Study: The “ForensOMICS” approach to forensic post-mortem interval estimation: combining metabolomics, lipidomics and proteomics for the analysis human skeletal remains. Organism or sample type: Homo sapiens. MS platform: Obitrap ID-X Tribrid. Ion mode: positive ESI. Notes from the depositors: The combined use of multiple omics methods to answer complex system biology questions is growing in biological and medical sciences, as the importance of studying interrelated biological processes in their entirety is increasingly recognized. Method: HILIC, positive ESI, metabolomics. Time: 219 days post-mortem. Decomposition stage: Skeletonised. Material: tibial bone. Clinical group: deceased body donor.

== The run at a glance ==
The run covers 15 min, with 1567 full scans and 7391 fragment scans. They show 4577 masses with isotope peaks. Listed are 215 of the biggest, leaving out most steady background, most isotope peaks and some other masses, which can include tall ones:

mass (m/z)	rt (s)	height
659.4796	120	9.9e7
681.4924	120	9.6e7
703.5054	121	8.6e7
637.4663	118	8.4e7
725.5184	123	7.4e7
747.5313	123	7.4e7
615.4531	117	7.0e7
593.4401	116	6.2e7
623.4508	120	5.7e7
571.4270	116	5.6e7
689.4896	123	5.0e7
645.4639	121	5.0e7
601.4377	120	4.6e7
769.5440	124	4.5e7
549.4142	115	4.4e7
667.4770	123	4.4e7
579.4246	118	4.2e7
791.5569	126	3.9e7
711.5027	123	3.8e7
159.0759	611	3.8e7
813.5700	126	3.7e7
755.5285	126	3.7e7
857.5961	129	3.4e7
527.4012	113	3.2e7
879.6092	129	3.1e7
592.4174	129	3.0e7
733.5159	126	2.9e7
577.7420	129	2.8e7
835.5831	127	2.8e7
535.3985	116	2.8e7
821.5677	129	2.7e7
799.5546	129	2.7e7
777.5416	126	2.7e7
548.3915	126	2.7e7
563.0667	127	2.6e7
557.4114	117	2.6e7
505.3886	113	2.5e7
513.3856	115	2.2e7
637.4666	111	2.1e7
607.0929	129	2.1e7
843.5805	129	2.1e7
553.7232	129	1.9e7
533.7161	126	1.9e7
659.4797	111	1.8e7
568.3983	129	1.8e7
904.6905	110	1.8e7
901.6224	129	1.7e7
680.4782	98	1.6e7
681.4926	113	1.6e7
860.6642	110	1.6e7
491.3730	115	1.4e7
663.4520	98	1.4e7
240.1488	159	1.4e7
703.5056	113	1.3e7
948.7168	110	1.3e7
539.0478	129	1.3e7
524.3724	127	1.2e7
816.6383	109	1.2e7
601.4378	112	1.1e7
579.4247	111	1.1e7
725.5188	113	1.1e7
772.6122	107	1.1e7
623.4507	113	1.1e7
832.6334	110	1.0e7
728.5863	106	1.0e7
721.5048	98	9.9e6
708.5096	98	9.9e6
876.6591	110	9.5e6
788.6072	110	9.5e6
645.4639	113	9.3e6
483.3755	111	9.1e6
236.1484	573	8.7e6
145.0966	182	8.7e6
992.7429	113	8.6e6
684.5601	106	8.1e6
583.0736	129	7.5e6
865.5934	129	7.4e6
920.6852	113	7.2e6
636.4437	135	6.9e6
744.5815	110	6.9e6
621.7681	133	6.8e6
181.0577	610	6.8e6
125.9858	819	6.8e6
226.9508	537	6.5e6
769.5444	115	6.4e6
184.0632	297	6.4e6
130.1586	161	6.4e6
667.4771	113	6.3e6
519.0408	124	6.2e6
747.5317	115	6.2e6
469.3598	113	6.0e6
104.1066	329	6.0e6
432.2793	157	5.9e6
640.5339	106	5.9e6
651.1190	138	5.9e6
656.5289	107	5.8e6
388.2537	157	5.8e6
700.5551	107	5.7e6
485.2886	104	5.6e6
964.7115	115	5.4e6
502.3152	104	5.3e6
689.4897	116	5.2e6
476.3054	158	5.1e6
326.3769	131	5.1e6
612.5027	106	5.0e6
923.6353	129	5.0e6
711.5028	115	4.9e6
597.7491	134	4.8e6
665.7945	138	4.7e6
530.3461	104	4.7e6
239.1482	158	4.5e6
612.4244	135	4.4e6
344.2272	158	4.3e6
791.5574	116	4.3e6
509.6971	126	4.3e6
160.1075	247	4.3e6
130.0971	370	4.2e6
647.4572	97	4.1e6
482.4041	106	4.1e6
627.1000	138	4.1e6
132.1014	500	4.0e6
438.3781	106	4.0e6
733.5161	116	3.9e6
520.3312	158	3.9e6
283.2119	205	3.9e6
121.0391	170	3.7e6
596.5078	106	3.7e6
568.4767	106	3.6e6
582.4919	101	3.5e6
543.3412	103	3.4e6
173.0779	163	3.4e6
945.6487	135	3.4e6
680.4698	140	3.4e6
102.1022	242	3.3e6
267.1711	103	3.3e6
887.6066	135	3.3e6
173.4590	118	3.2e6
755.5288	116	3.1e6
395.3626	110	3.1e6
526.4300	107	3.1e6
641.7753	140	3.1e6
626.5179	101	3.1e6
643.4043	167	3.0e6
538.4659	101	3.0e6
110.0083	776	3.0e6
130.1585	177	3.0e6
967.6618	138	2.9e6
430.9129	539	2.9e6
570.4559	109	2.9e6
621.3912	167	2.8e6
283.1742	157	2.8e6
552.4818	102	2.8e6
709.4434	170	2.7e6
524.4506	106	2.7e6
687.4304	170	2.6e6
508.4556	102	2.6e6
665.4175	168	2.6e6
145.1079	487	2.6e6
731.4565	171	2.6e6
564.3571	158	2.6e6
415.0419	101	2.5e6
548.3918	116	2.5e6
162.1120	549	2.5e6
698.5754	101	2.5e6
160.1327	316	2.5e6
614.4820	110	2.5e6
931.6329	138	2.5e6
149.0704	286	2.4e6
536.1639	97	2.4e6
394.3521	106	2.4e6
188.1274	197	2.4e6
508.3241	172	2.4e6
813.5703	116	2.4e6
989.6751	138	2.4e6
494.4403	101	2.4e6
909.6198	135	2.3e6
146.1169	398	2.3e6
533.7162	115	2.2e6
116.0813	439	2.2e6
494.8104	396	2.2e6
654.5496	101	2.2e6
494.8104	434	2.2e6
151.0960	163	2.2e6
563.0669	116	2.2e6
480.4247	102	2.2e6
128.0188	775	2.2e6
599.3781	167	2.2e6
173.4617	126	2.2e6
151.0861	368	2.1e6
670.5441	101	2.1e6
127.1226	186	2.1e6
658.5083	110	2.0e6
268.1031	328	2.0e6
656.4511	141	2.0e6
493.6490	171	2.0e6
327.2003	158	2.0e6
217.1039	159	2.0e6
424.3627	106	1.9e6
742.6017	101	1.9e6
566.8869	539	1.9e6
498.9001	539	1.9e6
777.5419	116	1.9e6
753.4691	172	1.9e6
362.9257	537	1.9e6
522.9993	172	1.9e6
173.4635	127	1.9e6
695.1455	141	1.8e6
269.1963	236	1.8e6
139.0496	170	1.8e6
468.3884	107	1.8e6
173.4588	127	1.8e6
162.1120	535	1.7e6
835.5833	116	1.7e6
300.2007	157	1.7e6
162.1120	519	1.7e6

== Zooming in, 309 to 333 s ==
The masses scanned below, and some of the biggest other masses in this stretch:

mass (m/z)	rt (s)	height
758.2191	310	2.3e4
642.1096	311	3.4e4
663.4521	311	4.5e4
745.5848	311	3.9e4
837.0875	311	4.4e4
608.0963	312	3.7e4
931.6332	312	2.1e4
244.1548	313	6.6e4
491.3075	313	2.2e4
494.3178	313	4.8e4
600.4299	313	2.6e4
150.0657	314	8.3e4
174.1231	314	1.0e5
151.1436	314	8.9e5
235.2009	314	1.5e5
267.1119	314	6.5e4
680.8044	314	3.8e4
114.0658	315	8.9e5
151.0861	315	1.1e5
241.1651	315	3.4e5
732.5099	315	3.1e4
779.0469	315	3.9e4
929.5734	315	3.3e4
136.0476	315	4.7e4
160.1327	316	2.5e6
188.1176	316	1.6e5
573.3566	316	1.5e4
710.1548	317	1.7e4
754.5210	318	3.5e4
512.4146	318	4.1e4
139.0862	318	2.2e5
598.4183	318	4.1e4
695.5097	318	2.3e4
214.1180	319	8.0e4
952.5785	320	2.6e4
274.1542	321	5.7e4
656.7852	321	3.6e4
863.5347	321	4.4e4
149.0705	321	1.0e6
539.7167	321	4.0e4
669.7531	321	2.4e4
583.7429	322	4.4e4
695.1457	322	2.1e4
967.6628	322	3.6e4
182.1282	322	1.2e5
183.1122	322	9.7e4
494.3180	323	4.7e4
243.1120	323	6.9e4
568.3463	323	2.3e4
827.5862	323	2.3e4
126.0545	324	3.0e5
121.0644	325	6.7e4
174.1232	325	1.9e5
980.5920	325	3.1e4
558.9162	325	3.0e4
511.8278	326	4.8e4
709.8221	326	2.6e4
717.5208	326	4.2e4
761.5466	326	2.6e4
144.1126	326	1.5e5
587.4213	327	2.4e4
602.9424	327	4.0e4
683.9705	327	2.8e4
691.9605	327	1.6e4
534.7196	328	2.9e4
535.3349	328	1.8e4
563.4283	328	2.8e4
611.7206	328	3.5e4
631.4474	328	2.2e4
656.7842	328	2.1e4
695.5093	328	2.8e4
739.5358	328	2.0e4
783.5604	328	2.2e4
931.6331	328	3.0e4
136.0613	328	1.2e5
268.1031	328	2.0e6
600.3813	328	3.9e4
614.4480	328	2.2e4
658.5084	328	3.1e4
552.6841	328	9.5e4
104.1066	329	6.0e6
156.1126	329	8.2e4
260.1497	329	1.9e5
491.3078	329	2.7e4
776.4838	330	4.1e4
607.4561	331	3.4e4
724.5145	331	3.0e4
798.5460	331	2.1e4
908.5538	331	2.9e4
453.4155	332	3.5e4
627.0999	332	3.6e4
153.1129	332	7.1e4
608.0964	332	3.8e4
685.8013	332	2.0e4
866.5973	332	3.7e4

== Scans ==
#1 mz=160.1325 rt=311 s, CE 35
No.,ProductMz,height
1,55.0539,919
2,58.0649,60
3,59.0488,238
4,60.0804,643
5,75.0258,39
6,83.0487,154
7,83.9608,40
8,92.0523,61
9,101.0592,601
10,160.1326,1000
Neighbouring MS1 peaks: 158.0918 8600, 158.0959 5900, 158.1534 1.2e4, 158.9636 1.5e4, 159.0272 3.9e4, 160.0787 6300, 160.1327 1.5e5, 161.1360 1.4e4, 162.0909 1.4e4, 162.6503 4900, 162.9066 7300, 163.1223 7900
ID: Ion formula C8H18NO2+; adduct and structure open. Possibly formed in the source. (p = 1.00).
Peak formulas, by exact mass: 55.0539 C4H7+; 58.0649 C3H8N+; 59.0488 C3H7O+; 60.0804 C3H10N+; 83.0487 C5H7O+; 101.0592 C5H9O2+ loss of C3H9N; 160.1326 C8H18NO2+ precursor

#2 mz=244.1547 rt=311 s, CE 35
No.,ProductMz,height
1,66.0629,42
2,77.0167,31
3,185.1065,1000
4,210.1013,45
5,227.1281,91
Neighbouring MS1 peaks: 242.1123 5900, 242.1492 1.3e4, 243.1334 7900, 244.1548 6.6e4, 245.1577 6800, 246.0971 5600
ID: Ion formula C13H18N5+; adduct and structure open. (p = 0.90).
Candidates for C13H17N5 [M+H]+, with the chance of each: 2-[2-(2-amino-3-methylquinolin-5-yl)ethyl]guanidine, Cc1cc2c(CCN=C(N)N)cccc2nc1N, p=0.10; none of these, p=0.90
Peak formulas, by exact mass: 185.1065 C12H13N2+ loss of CH5N3; 227.1281 C13H15N4+ loss of NH3

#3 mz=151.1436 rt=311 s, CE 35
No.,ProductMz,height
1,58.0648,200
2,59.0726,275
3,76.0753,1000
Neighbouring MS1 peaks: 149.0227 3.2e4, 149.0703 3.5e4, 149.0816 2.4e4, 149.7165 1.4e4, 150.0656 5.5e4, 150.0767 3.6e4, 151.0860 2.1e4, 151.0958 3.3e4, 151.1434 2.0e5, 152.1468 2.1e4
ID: Ion formula C6H19N2O2+; adduct and structure open. (p = 1.00).
Peak formulas, by exact mass: 58.0648 C3H8N+; 76.0753 C3H10NO+ loss of C3H9NO

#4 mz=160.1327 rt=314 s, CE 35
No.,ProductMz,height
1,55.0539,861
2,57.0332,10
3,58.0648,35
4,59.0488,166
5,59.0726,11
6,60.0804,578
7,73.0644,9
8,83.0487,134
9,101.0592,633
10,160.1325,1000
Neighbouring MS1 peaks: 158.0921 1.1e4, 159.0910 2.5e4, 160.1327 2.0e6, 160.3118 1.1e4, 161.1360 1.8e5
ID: Ion formula C8H18NO2+; adduct and structure open. Possibly formed in the source. (p = 1.00).
Peak formulas, by exact mass: 55.0539 C4H7+; 58.0648 C3H8N+; 59.0488 C3H7O+; 60.0804 C3H10N+; 83.0487 C5H7O+; 101.0592 C5H9O2+ loss of C3H9N; 160.1325 C8H18NO2+ precursor

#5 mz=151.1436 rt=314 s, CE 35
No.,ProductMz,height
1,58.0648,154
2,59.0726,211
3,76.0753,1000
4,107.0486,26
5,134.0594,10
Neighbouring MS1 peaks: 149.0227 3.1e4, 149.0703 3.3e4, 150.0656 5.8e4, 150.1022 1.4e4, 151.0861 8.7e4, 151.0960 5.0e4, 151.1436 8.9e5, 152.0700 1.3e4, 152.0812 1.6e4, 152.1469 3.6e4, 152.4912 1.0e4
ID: Ion formula C6H19N2O2+; adduct and structure open. (p = 1.00).
Peak formulas, by exact mass: 58.0648 C3H8N+; 76.0753 C3H10NO+ loss of C3H9NO

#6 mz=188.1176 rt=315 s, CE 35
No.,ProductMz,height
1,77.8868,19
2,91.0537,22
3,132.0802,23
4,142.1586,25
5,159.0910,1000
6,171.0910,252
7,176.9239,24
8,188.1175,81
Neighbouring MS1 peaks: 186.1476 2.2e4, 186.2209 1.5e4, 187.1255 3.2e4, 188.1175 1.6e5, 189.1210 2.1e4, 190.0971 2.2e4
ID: Ion C11H14N3+, likely [M+H]+ of C11H13N3; structure open. (p = 0.89).
Peak formulas, by exact mass: 159.0910 C10H11N2+ loss of CH3N; 171.0910 C11H11N2+ loss of NH3; 188.1175 C11H14N3+ precursor

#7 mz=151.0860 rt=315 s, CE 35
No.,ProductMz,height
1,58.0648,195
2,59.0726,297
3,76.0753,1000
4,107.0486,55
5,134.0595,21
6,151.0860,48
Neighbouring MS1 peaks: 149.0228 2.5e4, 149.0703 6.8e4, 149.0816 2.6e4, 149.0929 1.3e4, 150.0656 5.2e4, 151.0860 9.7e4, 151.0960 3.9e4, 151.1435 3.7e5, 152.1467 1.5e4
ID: Tentative composition C8H11N2O+. The spectrum may be mixed.

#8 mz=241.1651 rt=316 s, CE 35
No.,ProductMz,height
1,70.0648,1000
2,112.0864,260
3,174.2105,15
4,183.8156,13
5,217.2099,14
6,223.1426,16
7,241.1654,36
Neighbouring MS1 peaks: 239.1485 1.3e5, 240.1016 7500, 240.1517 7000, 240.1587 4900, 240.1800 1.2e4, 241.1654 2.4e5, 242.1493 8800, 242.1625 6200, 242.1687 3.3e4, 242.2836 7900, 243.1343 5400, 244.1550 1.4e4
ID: Tentative composition C11H21N4O2+. (p = 0.51).
Peak formulas, by exact mass: 70.0648 C4H8N+; 112.0864 C5H10N3+; 241.1654 C11H21N4O2+ precursor

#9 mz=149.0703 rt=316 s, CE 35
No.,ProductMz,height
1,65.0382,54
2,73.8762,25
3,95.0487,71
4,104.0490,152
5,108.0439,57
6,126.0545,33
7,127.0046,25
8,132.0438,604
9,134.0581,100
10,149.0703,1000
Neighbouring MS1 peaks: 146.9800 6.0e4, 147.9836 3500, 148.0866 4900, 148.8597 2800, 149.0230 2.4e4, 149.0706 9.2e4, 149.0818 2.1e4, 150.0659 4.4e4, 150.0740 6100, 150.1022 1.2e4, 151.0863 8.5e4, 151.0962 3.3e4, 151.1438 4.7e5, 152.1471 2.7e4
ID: Ion formula C8H9N2O+; adduct and structure open. (p = 1.00).
Peak formulas, by exact mass: 65.0382 C5H5+ loss of C3H4N2O; 95.0487 C6H7O+ loss of C2H2N2; 104.0490 C7H6N+ loss of CH3NO; 108.0439 C6H6NO+ loss of C2H3N; 132.0438 C8H6NO+ loss of NH3; 149.0703 C8H9N2O+ precursor

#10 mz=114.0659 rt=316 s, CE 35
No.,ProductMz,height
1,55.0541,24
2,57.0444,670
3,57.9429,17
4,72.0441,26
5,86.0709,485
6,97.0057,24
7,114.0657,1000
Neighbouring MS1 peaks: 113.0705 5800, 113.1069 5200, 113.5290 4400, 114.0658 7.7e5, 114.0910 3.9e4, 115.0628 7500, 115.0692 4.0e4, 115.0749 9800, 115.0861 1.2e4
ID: Ion C4H8N3O+, likely [M+H]+ of C4H7N3O; structure open. (p = 0.97).
Candidates for C4H7N3O [M+H]+, with the chance of each: 2-amino-3-methylimidazol-4-ol, Cn1c(O)cnc1N, p=0.12; Creatinine, CN1CC(=O)NC1=N, p=0.05; none of these, p=0.83
Peak formulas, by exact mass: 57.0444 C2H5N2+ loss of C2H3NO; 86.0709 C3H8N3+ loss of CO; 114.0657 C4H8N3O+ precursor

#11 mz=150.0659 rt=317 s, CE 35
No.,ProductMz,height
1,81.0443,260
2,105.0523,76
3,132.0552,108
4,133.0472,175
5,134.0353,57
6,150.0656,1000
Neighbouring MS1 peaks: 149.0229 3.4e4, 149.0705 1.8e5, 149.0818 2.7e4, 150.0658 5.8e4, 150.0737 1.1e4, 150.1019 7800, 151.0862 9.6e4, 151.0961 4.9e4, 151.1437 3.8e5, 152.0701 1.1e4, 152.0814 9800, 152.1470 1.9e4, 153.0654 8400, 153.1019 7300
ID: Neutral losses: H2O to 132.0552.

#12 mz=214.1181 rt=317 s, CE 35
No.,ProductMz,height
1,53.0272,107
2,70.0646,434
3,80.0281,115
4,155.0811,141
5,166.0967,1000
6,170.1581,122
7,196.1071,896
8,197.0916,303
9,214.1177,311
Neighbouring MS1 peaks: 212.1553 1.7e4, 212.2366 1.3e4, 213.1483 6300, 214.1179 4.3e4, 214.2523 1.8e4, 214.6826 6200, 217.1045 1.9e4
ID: Ion C9H16N3O3+, likely [M+H]+ of C9H15N3O3; structure open. (p = 0.73).
Peak formulas, by exact mass: 70.0646 C4H8N+; 155.0811 C7H11N2O2+ loss of C2H5NO; 166.0967 C8H12N3O+ loss of CH4O2; 196.1071 C9H14N3O2+ loss of H2O; 197.0916 C9H13N2O3+ loss of NH3; 214.1177 C9H16N3O3+ precursor

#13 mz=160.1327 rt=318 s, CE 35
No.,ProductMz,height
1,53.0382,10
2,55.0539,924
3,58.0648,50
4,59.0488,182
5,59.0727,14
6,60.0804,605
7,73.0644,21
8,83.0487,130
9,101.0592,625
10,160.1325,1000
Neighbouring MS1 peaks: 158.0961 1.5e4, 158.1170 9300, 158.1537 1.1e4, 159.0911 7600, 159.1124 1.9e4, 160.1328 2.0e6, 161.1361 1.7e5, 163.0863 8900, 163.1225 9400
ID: Ion formula C8H18NO2+; adduct and structure open. Possibly formed in the source. (p = 1.00).
Peak formulas, by exact mass: 55.0539 C4H7+; 58.0648 C3H8N+; 59.0488 C3H7O+; 60.0804 C3H10N+; 83.0487 C5H7O+; 101.0592 C5H9O2+ loss of C3H9N; 160.1325 C8H18NO2+ precursor

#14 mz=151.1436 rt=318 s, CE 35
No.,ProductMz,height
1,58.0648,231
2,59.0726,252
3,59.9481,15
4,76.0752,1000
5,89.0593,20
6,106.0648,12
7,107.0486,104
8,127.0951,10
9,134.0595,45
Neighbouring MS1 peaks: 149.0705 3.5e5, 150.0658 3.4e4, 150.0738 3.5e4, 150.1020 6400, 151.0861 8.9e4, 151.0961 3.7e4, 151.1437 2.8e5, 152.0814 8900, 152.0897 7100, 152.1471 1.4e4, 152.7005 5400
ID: Ion formula C6H19N2O2+; adduct and structure open. (p = 1.00). Likely class: Organonitrogen compounds.
Peak formulas, by exact mass: 58.0648 C3H8N+; 76.0752 C3H10NO+ loss of C3H9NO

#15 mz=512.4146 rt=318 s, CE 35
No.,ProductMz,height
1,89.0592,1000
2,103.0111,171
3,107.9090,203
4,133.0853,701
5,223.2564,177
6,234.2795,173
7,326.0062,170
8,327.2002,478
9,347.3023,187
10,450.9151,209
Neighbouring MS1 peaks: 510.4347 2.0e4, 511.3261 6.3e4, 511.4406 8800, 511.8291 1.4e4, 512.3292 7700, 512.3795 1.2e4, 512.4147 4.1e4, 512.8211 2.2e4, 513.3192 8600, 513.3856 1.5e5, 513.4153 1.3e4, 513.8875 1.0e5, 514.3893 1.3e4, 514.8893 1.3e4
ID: Tentative composition C26H58NO8+. (p = 0.53) The spectrum may be mixed.
Candidates for C26H54O8 [M+NH4]+, with the chance of each: Dodecylheptaglycol, CCCCCCCCCCCCOCCOCCOCCOCCOCCOCCOCCO, p=0.35; none of these, p=0.65
Peak formulas, by exact mass: 89.0592 C4H9O2+; 133.0853 C6H13O3+; 327.2002 C14H31O8+

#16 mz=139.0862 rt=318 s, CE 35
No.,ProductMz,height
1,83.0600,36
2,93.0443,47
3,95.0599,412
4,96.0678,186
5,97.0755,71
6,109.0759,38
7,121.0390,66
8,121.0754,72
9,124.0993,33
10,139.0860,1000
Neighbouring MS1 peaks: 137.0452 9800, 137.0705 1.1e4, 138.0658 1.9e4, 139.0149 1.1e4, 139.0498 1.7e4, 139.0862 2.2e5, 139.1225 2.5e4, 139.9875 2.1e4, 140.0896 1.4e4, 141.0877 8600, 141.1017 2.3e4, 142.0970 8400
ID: Ion formula C7H11N2O+; adduct and structure open. (p = 1.00).
Peak formulas, by exact mass: 83.0600 C4H7N2+ loss of C3H4O; 93.0443 C5H5N2+ loss of C2H6O; 95.0599 C5H7N2+ loss of C2H4O; 97.0755 C5H9N2+ loss of C2H2O; 109.0759 C6H9N2+ loss of CH2O; 121.0754 C7H9N2+ loss of H2O; 139.0860 C7H11N2O+ precursor

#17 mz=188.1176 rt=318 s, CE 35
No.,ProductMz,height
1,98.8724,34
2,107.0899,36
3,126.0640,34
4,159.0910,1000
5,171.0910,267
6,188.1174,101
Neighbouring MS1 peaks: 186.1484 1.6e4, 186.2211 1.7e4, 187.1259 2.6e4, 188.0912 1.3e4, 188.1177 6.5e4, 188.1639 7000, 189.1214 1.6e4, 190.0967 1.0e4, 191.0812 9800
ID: Ion C11H14N3+, likely [M+H]+ of C11H13N3; structure open. (p = 0.78).
Candidates for C11H13N3 [M+H]+, with the chance of each: C1=CN(c2cccnc2)C2CNCC12 (in silico), p=0.06; 2-[(3S)-pyrrolidin-3-yl]-1H-benzimidazole, c1ccc2[nH]c(C3CCNC3)nc2c1, p=0.05; 2-pyrrolidin-3-yl-1H-pyrrolo[2,3-b]pyridine, c1cnc2[nH]c(C3CCNC3)cc2c1, p=0.03; none of these, p=0.86
Peak formulas, by exact mass: 159.0910 C10H11N2+ loss of CH3N; 171.0910 C11H11N2+ loss of NH3; 188.1174 C11H14N3+ precursor

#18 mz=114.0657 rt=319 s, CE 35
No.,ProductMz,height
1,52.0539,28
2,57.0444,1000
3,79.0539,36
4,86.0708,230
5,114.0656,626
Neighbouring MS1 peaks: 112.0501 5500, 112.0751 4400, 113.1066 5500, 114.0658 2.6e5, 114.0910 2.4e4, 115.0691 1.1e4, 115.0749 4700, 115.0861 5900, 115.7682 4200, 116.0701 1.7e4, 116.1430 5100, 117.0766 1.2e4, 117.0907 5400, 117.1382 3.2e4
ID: Ion C4H8N3O+, likely [M+H]+ of C4H7N3O; structure open. (p = 0.94).
Candidates for C4H7N3O [M+H]+, with the chance of each: 2-amino-3-methylimidazol-4-ol, Cn1c(O)cnc1N, p=0.12; Creatinine, CN1CC(=O)NC1=N, p=0.05; none of these, p=0.83
Peak formulas, by exact mass: 57.0444 C2H5N2+ loss of C2H3NO; 86.0708 C3H8N3+ loss of CO; 114.0656 C4H8N3O+ precursor

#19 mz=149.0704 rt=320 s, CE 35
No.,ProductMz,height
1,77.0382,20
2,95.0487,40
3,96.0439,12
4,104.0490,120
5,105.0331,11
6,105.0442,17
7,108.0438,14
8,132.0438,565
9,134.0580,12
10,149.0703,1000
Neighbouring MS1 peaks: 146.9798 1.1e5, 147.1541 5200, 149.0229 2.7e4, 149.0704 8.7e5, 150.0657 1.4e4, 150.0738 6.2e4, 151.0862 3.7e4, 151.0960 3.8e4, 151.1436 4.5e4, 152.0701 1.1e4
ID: Ion C8H9N2O+, likely [M+H]+ of C8H8N2O; structure open. (p = 0.94).
Peak formulas, by exact mass: 95.0487 C6H7O+ loss of C2H2N2; 104.0490 C7H6N+ loss of CH3NO; 132.0438 C8H6NO+ loss of NH3; 149.0703 C8H9N2O+ precursor

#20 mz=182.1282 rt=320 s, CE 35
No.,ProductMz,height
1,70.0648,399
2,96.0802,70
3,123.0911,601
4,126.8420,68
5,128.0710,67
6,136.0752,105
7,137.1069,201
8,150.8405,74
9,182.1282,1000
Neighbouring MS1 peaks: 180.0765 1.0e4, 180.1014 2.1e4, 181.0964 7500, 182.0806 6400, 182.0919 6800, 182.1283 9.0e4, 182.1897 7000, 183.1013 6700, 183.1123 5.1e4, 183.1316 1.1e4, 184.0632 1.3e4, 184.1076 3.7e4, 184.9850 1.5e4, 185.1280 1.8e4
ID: Ion formula C9H16N3O+; adduct and structure open. (p = 0.99).
Peak formulas, by exact mass: 70.0648 C4H8N+; 96.0802 C6H10N+ loss of C3H6N2O; 123.0911 C7H11N2+ loss of C2H5NO; 136.0752 C8H10NO+ loss of CH6N2; 137.1069 C8H13N2+ loss of CH3NO; 182.1282 C9H16N3O+ precursor

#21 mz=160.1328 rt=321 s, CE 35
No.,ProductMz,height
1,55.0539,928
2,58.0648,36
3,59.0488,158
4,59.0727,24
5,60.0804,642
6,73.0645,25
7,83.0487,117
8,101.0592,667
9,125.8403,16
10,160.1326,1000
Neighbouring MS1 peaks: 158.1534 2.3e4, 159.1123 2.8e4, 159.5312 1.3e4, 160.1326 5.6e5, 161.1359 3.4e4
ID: Ion formula C8H18NO2+; adduct and structure open. (p = 1.00).
Peak formulas, by exact mass: 55.0539 C4H7+; 59.0488 C3H7O+; 60.0804 C3H10N+; 83.0487 C5H7O+; 101.0592 C5H9O2+ loss of C3H9N; 160.1326 C8H18NO2+ precursor

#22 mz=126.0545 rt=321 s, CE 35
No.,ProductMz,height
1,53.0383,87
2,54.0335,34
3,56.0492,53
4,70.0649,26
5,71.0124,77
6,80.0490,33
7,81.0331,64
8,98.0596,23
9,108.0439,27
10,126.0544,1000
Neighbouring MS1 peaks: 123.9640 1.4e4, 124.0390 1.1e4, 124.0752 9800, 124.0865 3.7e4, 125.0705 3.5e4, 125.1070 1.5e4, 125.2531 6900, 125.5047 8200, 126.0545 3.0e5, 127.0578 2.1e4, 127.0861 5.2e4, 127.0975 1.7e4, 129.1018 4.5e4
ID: Ion C6H8NO2+, likely [M+H]+ of C6H7NO2; structure open. (p = 0.99).
Candidates for C6H7NO2 [M+H]+, with the chance of each: 2-methyl-4H-1,4-oxazepin-5-one, CC1=CNC(=O)C=CO1, p=0.06; Cc1occc(=O)c1N (in silico), p=0.04; Cc1c(N)occc1=O (in silico), p=0.03; none of these, p=0.87
Peak formulas, by exact mass: 53.0383 C4H5+ loss of C2H3NO2; 54.0335 C3H4N+ loss of C3H4O2; 56.0492 C3H6N+ loss of C3H2O2; 70.0649 C4H8N+ loss of C2O2; 71.0124 C3H3O2+ loss of C3H5N; 80.0490 C5H6N+ loss of CH2O2; 81.0331 C5H5O+ loss of CH3NO; 98.0596 C5H8NO+ loss of CO; 108.0439 C6H6NO+ loss of H2O; 126.0544 C6H8NO2+ precursor

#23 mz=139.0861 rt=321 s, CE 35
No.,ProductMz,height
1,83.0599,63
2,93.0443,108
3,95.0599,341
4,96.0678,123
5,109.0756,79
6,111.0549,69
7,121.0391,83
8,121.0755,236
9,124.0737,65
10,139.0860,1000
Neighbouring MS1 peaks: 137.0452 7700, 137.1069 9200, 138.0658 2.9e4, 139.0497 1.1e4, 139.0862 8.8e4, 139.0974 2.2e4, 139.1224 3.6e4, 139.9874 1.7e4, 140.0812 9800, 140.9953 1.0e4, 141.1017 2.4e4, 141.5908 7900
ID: Ion C7H11N2O+, likely [M+H]+ of C7H10N2O; structure open. (p = 0.84).
Peak formulas, by exact mass: 83.0599 C4H7N2+ loss of C3H4O; 93.0443 C5H5N2+ loss of C2H6O; 95.0599 C5H7N2+ loss of C2H4O; 109.0756 C6H9N2+ loss of CH2O; 111.0549 C5H7N2O+ loss of C2H4; 121.0755 C7H9N2+ loss of H2O; 139.0860 C7H11N2O+ precursor

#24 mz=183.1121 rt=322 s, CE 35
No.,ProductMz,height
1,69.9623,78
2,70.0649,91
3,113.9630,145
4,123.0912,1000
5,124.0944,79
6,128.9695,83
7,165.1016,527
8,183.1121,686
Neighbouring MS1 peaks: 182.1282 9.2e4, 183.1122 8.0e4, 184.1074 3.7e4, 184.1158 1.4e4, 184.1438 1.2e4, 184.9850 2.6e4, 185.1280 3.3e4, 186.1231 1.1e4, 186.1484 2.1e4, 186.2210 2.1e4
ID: Ion formula C9H15N2O2+; adduct and structure open. (p = 0.95).
Peak formulas, by exact mass: 70.0649 C4H8N+; 123.0912 C7H11N2+ loss of C2H4O2; 165.1016 C9H13N2O+ loss of H2O; 183.1121 C9H15N2O2+ precursor

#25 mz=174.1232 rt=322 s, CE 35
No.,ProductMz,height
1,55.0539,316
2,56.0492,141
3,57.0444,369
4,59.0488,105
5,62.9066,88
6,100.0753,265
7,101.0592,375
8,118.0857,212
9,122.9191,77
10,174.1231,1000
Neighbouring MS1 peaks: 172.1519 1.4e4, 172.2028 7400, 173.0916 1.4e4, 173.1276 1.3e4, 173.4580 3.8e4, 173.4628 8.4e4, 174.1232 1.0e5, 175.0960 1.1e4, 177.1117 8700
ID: Ion C7H16N3O2+, likely [M+H]+ of C7H15N3O2; structure open. (p = 0.97).
Candidates for C7H15N3O2 [M+H]+, with the chance of each: 5-[(N'-methylcarbamimidoyl)amino]pentanoic acid, CN=C(N)NCCCCC(=O)O, p=0.36; none of these, p=0.64
Peak formulas, by exact mass: 55.0539 C4H7+; 56.0492 C3H6N+; 57.0444 C2H5N2+; 100.0753 C5H10NO+ loss of C2H6N2O; 101.0592 C5H9O2+ loss of C2H7N3; 118.0857 C5H12NO2+ loss of C2H4N2; 174.1231 C7H16N3O2+ precursor

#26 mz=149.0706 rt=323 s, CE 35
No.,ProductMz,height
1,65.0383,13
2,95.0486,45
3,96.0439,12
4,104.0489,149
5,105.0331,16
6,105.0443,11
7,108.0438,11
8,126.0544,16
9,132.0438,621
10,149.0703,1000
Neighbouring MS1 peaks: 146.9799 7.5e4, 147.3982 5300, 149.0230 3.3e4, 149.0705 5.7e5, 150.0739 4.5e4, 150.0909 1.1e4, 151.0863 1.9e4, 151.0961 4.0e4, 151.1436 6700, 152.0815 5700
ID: Ion C8H9N2O+, likely [M+H]+ of C8H8N2O; structure open. (p = 0.95).
Peak formulas, by exact mass: 95.0486 C6H7O+ loss of C2H2N2; 104.0489 C7H6N+ loss of CH3NO; 132.0438 C8H6NO+ loss of NH3; 149.0703 C8H9N2O+ precursor

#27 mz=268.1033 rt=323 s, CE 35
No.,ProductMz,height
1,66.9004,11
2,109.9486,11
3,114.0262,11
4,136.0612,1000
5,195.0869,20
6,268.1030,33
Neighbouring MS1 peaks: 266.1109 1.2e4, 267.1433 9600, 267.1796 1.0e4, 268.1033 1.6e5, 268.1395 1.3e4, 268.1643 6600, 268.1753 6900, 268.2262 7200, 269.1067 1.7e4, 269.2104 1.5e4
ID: Ion formula C10H14N5O4+; adduct and structure open. (p = 0.96).
Candidates for C10H13N5O4 [M+H]+, with the chance of each: 2-(hydroxymethyl)-5-(2-imino-1H-purin-9-yl)oxolane-3,4-diol, N=c1nc2c(c[nH]1)ncn2C1OC(CO)C(O)C1O, p=0.28; Adenosine, Nc1ncnc2c1ncn2C1OC(CO)C(O)C1O, p=0.08; Nc1nncc2c1ncn2C1OC(CO)C(O)C1O, p=0.05; 2-(6-aminopurin-9-yl)-5-methoxyoxolane-3,4-diol, COC1OC(n2cnc3c(N)ncnc32)C(O)C1O, p=0.05; none of these, p=0.54
Peak formulas, by exact mass: 136.0612 C5H6N5+; 268.1030 C10H14N5O4+ precursor

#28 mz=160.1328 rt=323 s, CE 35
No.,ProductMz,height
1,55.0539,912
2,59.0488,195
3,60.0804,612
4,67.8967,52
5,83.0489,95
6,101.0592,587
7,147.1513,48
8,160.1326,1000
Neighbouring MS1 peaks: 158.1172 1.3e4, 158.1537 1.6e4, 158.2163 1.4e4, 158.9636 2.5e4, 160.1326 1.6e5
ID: Ion formula C8H18NO2+; adduct and structure open. (p = 1.00).
Peak formulas, by exact mass: 55.0539 C4H7+; 59.0488 C3H7O+; 60.0804 C3H10N+; 83.0489 C5H7O+; 101.0592 C5H9O2+ loss of C3H9N; 160.1326 C8H18NO2+ precursor

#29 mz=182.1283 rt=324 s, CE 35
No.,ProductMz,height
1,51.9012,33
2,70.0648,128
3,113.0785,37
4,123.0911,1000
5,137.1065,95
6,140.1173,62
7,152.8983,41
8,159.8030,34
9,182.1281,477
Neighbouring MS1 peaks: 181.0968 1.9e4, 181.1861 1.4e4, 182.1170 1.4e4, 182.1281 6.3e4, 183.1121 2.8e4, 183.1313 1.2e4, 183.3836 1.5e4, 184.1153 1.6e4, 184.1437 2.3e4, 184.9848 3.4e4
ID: Ion formula C9H16N3O+; adduct and structure open. (p = 0.99).
Peak formulas, by exact mass: 70.0648 C4H8N+; 123.0911 C7H11N2+ loss of C2H5NO; 137.1065 C8H13N2+ loss of CH3NO; 140.1173 C7H14N3+ loss of C2H2O; 182.1281 C9H16N3O+ precursor

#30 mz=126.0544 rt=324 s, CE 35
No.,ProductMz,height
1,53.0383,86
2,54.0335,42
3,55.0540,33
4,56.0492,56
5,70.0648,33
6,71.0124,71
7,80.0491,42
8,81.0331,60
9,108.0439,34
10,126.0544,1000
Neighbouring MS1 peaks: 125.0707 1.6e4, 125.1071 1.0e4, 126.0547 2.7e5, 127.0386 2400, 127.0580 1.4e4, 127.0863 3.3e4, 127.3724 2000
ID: Ion C6H8NO2+, likely [M+H]+ of C6H7NO2; structure open. (p = 0.99).
Candidates for C6H7NO2 [M+H]+, with the chance of each: 2-methyl-4H-1,4-oxazepin-5-one, CC1=CNC(=O)C=CO1, p=0.06; Cc1occc(=O)c1N (in silico), p=0.04; Cc1c(N)occc1=O (in silico), p=0.03; none of these, p=0.87
Peak formulas, by exact mass: 53.0383 C4H5+ loss of C2H3NO2; 54.0335 C3H4N+ loss of C3H4O2; 55.0540 C4H7+ loss of C2HNO2; 56.0492 C3H6N+ loss of C3H2O2; 70.0648 C4H8N+ loss of C2O2; 71.0124 C3H3O2+ loss of C3H5N; 80.0491 C5H6N+ loss of CH2O2; 81.0331 C5H5O+ loss of CH3NO; 108.0439 C6H6NO+ loss of H2O; 126.0544 C6H8NO2+ precursor

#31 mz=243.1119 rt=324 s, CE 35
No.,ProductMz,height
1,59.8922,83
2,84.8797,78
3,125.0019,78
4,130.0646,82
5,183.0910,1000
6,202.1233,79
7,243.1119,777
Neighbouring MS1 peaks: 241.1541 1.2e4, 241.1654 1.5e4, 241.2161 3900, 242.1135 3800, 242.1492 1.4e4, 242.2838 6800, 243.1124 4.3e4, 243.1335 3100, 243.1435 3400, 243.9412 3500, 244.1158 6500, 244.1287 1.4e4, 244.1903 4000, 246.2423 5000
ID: Ion formula C14H15N2O2+; adduct and structure open. (p = 0.95).
Peak formulas, by exact mass: 130.0646 C9H8N+; 183.0910 C12H11N2+ loss of C2H4O2; 243.1119 C14H15N2O2+ precursor

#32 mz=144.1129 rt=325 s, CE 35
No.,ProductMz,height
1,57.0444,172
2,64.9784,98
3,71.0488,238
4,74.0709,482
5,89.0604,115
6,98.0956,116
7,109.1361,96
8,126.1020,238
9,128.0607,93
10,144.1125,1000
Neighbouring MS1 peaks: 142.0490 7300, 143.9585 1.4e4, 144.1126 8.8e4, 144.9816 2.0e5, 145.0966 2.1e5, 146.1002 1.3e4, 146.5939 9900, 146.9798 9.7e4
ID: Ion C6H14N3O+, likely [M+H]+ of C6H13N3O; structure open. (p = 0.91).
Peak formulas, by exact mass: 57.0444 C2H5N2+ loss of C4H9NO; 71.0488 C4H7O+ loss of C2H7N3; 126.1020 C6H12N3+ loss of H2O; 144.1125 C6H14N3O+ precursor

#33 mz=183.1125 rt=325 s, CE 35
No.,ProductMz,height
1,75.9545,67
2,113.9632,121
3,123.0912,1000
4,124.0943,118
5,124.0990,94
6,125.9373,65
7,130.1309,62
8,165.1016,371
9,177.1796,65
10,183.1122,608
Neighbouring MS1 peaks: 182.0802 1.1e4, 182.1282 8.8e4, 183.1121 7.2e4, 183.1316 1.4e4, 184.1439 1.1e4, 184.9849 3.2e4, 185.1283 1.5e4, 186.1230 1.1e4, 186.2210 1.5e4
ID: Tentative composition C9H15N2O2+. Possibly formed in the source. (p = 0.63).
Peak formulas, by exact mass: 123.0912 C7H11N2+ loss of C2H4O2; 165.1016 C9H13N2O+ loss of H2O; 183.1122 C9H15N2O2+ precursor

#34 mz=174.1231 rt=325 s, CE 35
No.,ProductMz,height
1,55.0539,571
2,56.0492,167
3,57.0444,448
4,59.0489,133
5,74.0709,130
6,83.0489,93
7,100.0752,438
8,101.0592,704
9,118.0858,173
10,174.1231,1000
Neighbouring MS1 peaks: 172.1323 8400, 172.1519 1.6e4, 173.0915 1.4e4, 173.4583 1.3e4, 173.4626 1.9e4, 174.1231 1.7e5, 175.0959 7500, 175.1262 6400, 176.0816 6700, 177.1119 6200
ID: Ion formula C7H16N3O2+; adduct and structure open. (p = 1.00).
Peak formulas, by exact mass: 55.0539 C4H7+; 56.0492 C3H6N+; 57.0444 C2H5N2+; 83.0489 C5H7O+ loss of C2H9N3O; 100.0752 C5H10NO+ loss of C2H6N2O; 101.0592 C5H9O2+ loss of C2H7N3; 118.0858 C5H12NO2+ loss of C2H4N2; 174.1231 C7H16N3O2+ precursor

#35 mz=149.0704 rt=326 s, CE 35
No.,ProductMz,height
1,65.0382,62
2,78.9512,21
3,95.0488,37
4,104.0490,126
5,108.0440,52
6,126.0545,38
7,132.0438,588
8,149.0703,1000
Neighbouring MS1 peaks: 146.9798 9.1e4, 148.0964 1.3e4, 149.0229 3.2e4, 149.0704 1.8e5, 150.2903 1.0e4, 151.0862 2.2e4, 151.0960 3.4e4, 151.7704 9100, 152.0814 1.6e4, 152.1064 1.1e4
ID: Ion C8H9N2O+, likely [M+H]+ of C8H8N2O; structure open. (p = 0.95).
Peak formulas, by exact mass: 65.0382 C5H5+ loss of C3H4N2O; 95.0488 C6H7O+ loss of C2H2N2; 104.0490 C7H6N+ loss of CH3NO; 108.0440 C6H6NO+ loss of C2H3N; 132.0438 C8H6NO+ loss of NH3; 149.0703 C8H9N2O+ precursor

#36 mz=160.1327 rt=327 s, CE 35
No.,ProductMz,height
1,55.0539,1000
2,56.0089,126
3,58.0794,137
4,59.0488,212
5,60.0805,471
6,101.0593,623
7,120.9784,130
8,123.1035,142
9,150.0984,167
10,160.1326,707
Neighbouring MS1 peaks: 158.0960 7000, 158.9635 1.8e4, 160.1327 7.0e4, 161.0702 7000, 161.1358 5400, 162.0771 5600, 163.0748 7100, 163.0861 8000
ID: Ion formula C8H18NO2+; adduct and structure open. (p = 1.00).
Peak formulas, by exact mass: 55.0539 C4H7+; 59.0488 C3H7O+; 60.0805 C3H10N+; 101.0593 C5H9O2+ loss of C3H9N; 160.1326 C8H18NO2+ precursor

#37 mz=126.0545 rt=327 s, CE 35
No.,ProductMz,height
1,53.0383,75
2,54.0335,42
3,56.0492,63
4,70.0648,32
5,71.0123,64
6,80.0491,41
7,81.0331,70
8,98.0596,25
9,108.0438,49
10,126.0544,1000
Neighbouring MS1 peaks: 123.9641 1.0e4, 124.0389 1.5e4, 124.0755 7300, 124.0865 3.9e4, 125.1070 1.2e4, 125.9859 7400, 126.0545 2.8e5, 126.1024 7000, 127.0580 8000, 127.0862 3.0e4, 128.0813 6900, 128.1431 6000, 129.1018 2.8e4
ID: Ion C6H8NO2+, likely [M+H]+ of C6H7NO2; structure open. (p = 0.99).
Candidates for C6H7NO2 [M+H]+, with the chance of each: 2-methyl-4H-1,4-oxazepin-5-one, CC1=CNC(=O)C=CO1, p=0.06; Cc1occc(=O)c1N (in silico), p=0.04; Cc1c(N)occc1=O (in silico), p=0.03; none of these, p=0.87
Peak formulas, by exact mass: 53.0383 C4H5+ loss of C2H3NO2; 54.0335 C3H4N+ loss of C3H4O2; 56.0492 C3H6N+ loss of C3H2O2; 70.0648 C4H8N+ loss of C2O2; 71.0123 C3H3O2+ loss of C3H5N; 80.0491 C5H6N+ loss of CH2O2; 81.0331 C5H5O+ loss of CH3NO; 98.0596 C5H8NO+ loss of CO; 108.0438 C6H6NO+ loss of H2O; 126.0544 C6H8NO2+ precursor

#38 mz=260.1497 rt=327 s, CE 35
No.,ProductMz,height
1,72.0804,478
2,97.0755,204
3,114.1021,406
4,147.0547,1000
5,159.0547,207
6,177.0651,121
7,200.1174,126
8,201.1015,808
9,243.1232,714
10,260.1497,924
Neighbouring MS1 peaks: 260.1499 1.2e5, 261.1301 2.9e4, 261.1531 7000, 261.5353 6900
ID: Ion C13H18N5O+, likely [M+H]+ of C13H17N5O; structure open. (p = 0.98). Likely class: Diazanaphthalenes.
Candidates for C13H17N5O [M+H]+, with the chance of each: 2-[4-(4-oxoquinazolin-3-yl)butyl]guanidine, NC(N)=NCCCCn1cnc2ccccc2c1=O, p=0.37; none of these, p=0.63
Peak formulas, by exact mass: 72.0804 C4H10N+; 97.0755 C5H9N2+; 114.1021 C5H12N3+; 147.0547 C8H7N2O+; 159.0547 C9H7N2O+; 200.1174 C12H14N3+ loss of CH4N2O; 201.1015 C12H13N2O+ loss of CH5N3; 243.1232 C13H15N4O+ loss of NH3; 260.1497 C13H18N5O+ precursor

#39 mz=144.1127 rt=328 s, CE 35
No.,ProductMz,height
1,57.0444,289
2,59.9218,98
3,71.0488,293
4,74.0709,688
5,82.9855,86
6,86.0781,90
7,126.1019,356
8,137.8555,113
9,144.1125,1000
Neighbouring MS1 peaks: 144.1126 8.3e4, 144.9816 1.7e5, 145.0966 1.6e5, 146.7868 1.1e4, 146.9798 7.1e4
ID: Ion C6H14N3O+, likely [M+H]+ of C6H13N3O; structure open. (p = 0.93).
Peak formulas, by exact mass: 57.0444 C2H5N2+ loss of C4H9NO; 71.0488 C4H7O+ loss of C2H7N3; 126.1019 C6H12N3+ loss of H2O; 144.1125 C6H14N3O+ precursor

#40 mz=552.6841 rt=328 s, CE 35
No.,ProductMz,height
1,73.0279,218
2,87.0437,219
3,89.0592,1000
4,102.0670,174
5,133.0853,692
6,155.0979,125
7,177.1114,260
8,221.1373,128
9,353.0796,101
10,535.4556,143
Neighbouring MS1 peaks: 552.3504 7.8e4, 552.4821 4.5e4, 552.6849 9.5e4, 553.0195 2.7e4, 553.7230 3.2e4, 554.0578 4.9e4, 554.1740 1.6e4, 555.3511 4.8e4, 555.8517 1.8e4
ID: No confident match or formula. The spectrum may be mixed.

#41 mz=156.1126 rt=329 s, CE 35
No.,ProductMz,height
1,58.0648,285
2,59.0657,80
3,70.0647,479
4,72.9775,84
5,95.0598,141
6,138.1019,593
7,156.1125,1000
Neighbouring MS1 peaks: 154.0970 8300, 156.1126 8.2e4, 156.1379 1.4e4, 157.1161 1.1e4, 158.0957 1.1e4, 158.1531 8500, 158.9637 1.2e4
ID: Ion C7H14N3O+, likely [M+H]+ of C7H13N3O; structure open. (p = 0.81).
Peak formulas, by exact mass: 58.0648 C3H8N+ loss of C4H6N2O; 70.0647 C4H8N+ loss of C3H6N2O; 95.0598 C5H7N2+ loss of C2H7NO; 138.1019 C7H12N3+ loss of H2O; 156.1125 C7H14N3O+ precursor

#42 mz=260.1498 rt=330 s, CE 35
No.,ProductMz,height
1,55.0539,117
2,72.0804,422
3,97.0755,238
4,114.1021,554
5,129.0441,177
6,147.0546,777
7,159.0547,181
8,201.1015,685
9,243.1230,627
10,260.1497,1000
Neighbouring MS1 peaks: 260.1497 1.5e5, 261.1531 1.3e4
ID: Ion C13H18N5O+, likely [M+H]+ of C13H17N5O; structure open. (p = 0.96).
Candidates for C13H17N5O [M+H]+, with the chance of each: 2-[4-(4-oxoquinazolin-3-yl)butyl]guanidine, NC(N)=NCCCCn1cnc2ccccc2c1=O, p=0.37; none of these, p=0.63
Peak formulas, by exact mass: 55.0539 C4H7+; 72.0804 C4H10N+; 97.0755 C5H9N2+; 114.1021 C5H12N3+; 129.0441 C8H5N2+; 147.0546 C8H7N2O+; 159.0547 C9H7N2O+; 201.1015 C12H13N2O+ loss of CH5N3; 243.1230 C13H15N4O+ loss of NH3; 260.1497 C13H18N5O+ precursor

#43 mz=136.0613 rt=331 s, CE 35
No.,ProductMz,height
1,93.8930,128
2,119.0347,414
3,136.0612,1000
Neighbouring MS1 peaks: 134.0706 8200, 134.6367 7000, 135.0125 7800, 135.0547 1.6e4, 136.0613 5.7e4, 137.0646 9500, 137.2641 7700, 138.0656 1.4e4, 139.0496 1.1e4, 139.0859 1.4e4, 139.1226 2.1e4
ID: Comes out with scan 27, which has this ion among its fragments, so it may be a piece formed before the scan. Going by this scan only: Ion formula C5H6N5+; adduct and structure open. A better scan would help confirm this. (p = 0.98).
Peak formulas, by exact mass: 119.0347 C5H3N4+ loss of NH3; 136.0612 C5H6N5+ precursor

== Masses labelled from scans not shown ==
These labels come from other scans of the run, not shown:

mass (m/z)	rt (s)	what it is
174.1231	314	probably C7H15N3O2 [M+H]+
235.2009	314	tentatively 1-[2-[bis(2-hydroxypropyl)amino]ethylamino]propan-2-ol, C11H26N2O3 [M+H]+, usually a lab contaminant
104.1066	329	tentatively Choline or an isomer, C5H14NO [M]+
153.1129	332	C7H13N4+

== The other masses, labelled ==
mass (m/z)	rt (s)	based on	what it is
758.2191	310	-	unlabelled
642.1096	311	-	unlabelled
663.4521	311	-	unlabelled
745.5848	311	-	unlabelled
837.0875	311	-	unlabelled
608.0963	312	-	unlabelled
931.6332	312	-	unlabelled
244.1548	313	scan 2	C13H18N5+
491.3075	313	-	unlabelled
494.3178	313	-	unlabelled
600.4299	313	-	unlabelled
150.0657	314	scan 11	unlabelled
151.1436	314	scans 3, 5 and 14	C6H19N2O2+
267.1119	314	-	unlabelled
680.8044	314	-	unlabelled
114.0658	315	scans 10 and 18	probably C4H7N3O [M+H]+
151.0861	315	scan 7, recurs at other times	tentatively C8H11N2O+ (the spectrum may be mixed) (perhaps background, or a peak's tail)
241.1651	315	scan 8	tentatively C11H21N4O2+
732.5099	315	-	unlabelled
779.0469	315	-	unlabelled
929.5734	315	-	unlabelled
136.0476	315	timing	probably [M+Na]+ of the molecule that gives 114.0658 (C4H7N3O)
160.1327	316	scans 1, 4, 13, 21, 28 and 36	C8H18NO2+
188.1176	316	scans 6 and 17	probably C11H13N3 [M+H]+
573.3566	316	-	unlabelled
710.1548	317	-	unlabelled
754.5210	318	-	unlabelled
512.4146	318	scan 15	tentatively C26H58NO8+ (the spectrum may be mixed)
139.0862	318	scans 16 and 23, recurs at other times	probably C7H10N2O [M+H]+ (perhaps background, or a peak's tail)
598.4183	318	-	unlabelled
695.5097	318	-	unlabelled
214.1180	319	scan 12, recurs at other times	probably C9H15N3O3 [M+H]+ (perhaps background, or a peak's tail)
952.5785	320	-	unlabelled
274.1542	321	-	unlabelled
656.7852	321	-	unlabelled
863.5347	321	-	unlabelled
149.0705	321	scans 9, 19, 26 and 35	probably C8H8N2O [M+H]+
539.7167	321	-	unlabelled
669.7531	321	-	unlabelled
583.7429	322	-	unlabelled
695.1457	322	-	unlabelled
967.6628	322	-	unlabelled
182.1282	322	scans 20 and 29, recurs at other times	C9H16N3O+ (perhaps background, or a peak's tail)
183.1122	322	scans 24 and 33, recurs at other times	C9H15N2O2+ (perhaps background, or a peak's tail)
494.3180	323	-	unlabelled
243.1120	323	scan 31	C14H15N2O2+
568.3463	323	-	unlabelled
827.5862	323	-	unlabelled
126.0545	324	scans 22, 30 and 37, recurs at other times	probably C6H7NO2 [M+H]+ (perhaps background, or a peak's tail)
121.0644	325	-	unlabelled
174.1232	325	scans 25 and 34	probably C7H15N3O2 [M+H]+
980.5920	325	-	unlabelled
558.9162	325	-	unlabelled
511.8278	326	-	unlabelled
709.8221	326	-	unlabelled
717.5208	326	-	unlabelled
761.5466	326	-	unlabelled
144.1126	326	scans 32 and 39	probably C6H13N3O [M+H]+
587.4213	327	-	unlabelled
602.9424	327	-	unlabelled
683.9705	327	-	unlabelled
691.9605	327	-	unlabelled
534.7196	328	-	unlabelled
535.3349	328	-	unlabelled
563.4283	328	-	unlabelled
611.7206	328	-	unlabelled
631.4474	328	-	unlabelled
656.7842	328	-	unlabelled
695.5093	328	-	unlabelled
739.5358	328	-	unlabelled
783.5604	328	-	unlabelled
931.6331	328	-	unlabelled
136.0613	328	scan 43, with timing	C5H6N5+, probably an in-source fragment of the molecule that gives 268.1031 (C10H14N5O4+)
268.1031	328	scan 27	C10H14N5O4+
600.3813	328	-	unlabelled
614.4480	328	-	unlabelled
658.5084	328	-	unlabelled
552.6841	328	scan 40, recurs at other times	unlabelled (perhaps background, or a peak's tail)
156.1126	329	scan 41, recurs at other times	probably C7H13N3O [M+H]+ (perhaps background, or a peak's tail)
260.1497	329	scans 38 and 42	probably C13H17N5O [M+H]+
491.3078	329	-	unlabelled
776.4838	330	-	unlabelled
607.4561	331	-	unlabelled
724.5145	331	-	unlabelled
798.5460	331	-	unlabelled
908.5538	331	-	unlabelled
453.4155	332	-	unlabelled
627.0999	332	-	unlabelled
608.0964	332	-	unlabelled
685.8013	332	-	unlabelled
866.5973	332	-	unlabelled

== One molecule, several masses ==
- At 315 s, 2 masses probably come from one molecule, C4H7N3O: 114.0658 [M+H]+ and 136.0476 [M+Na]+.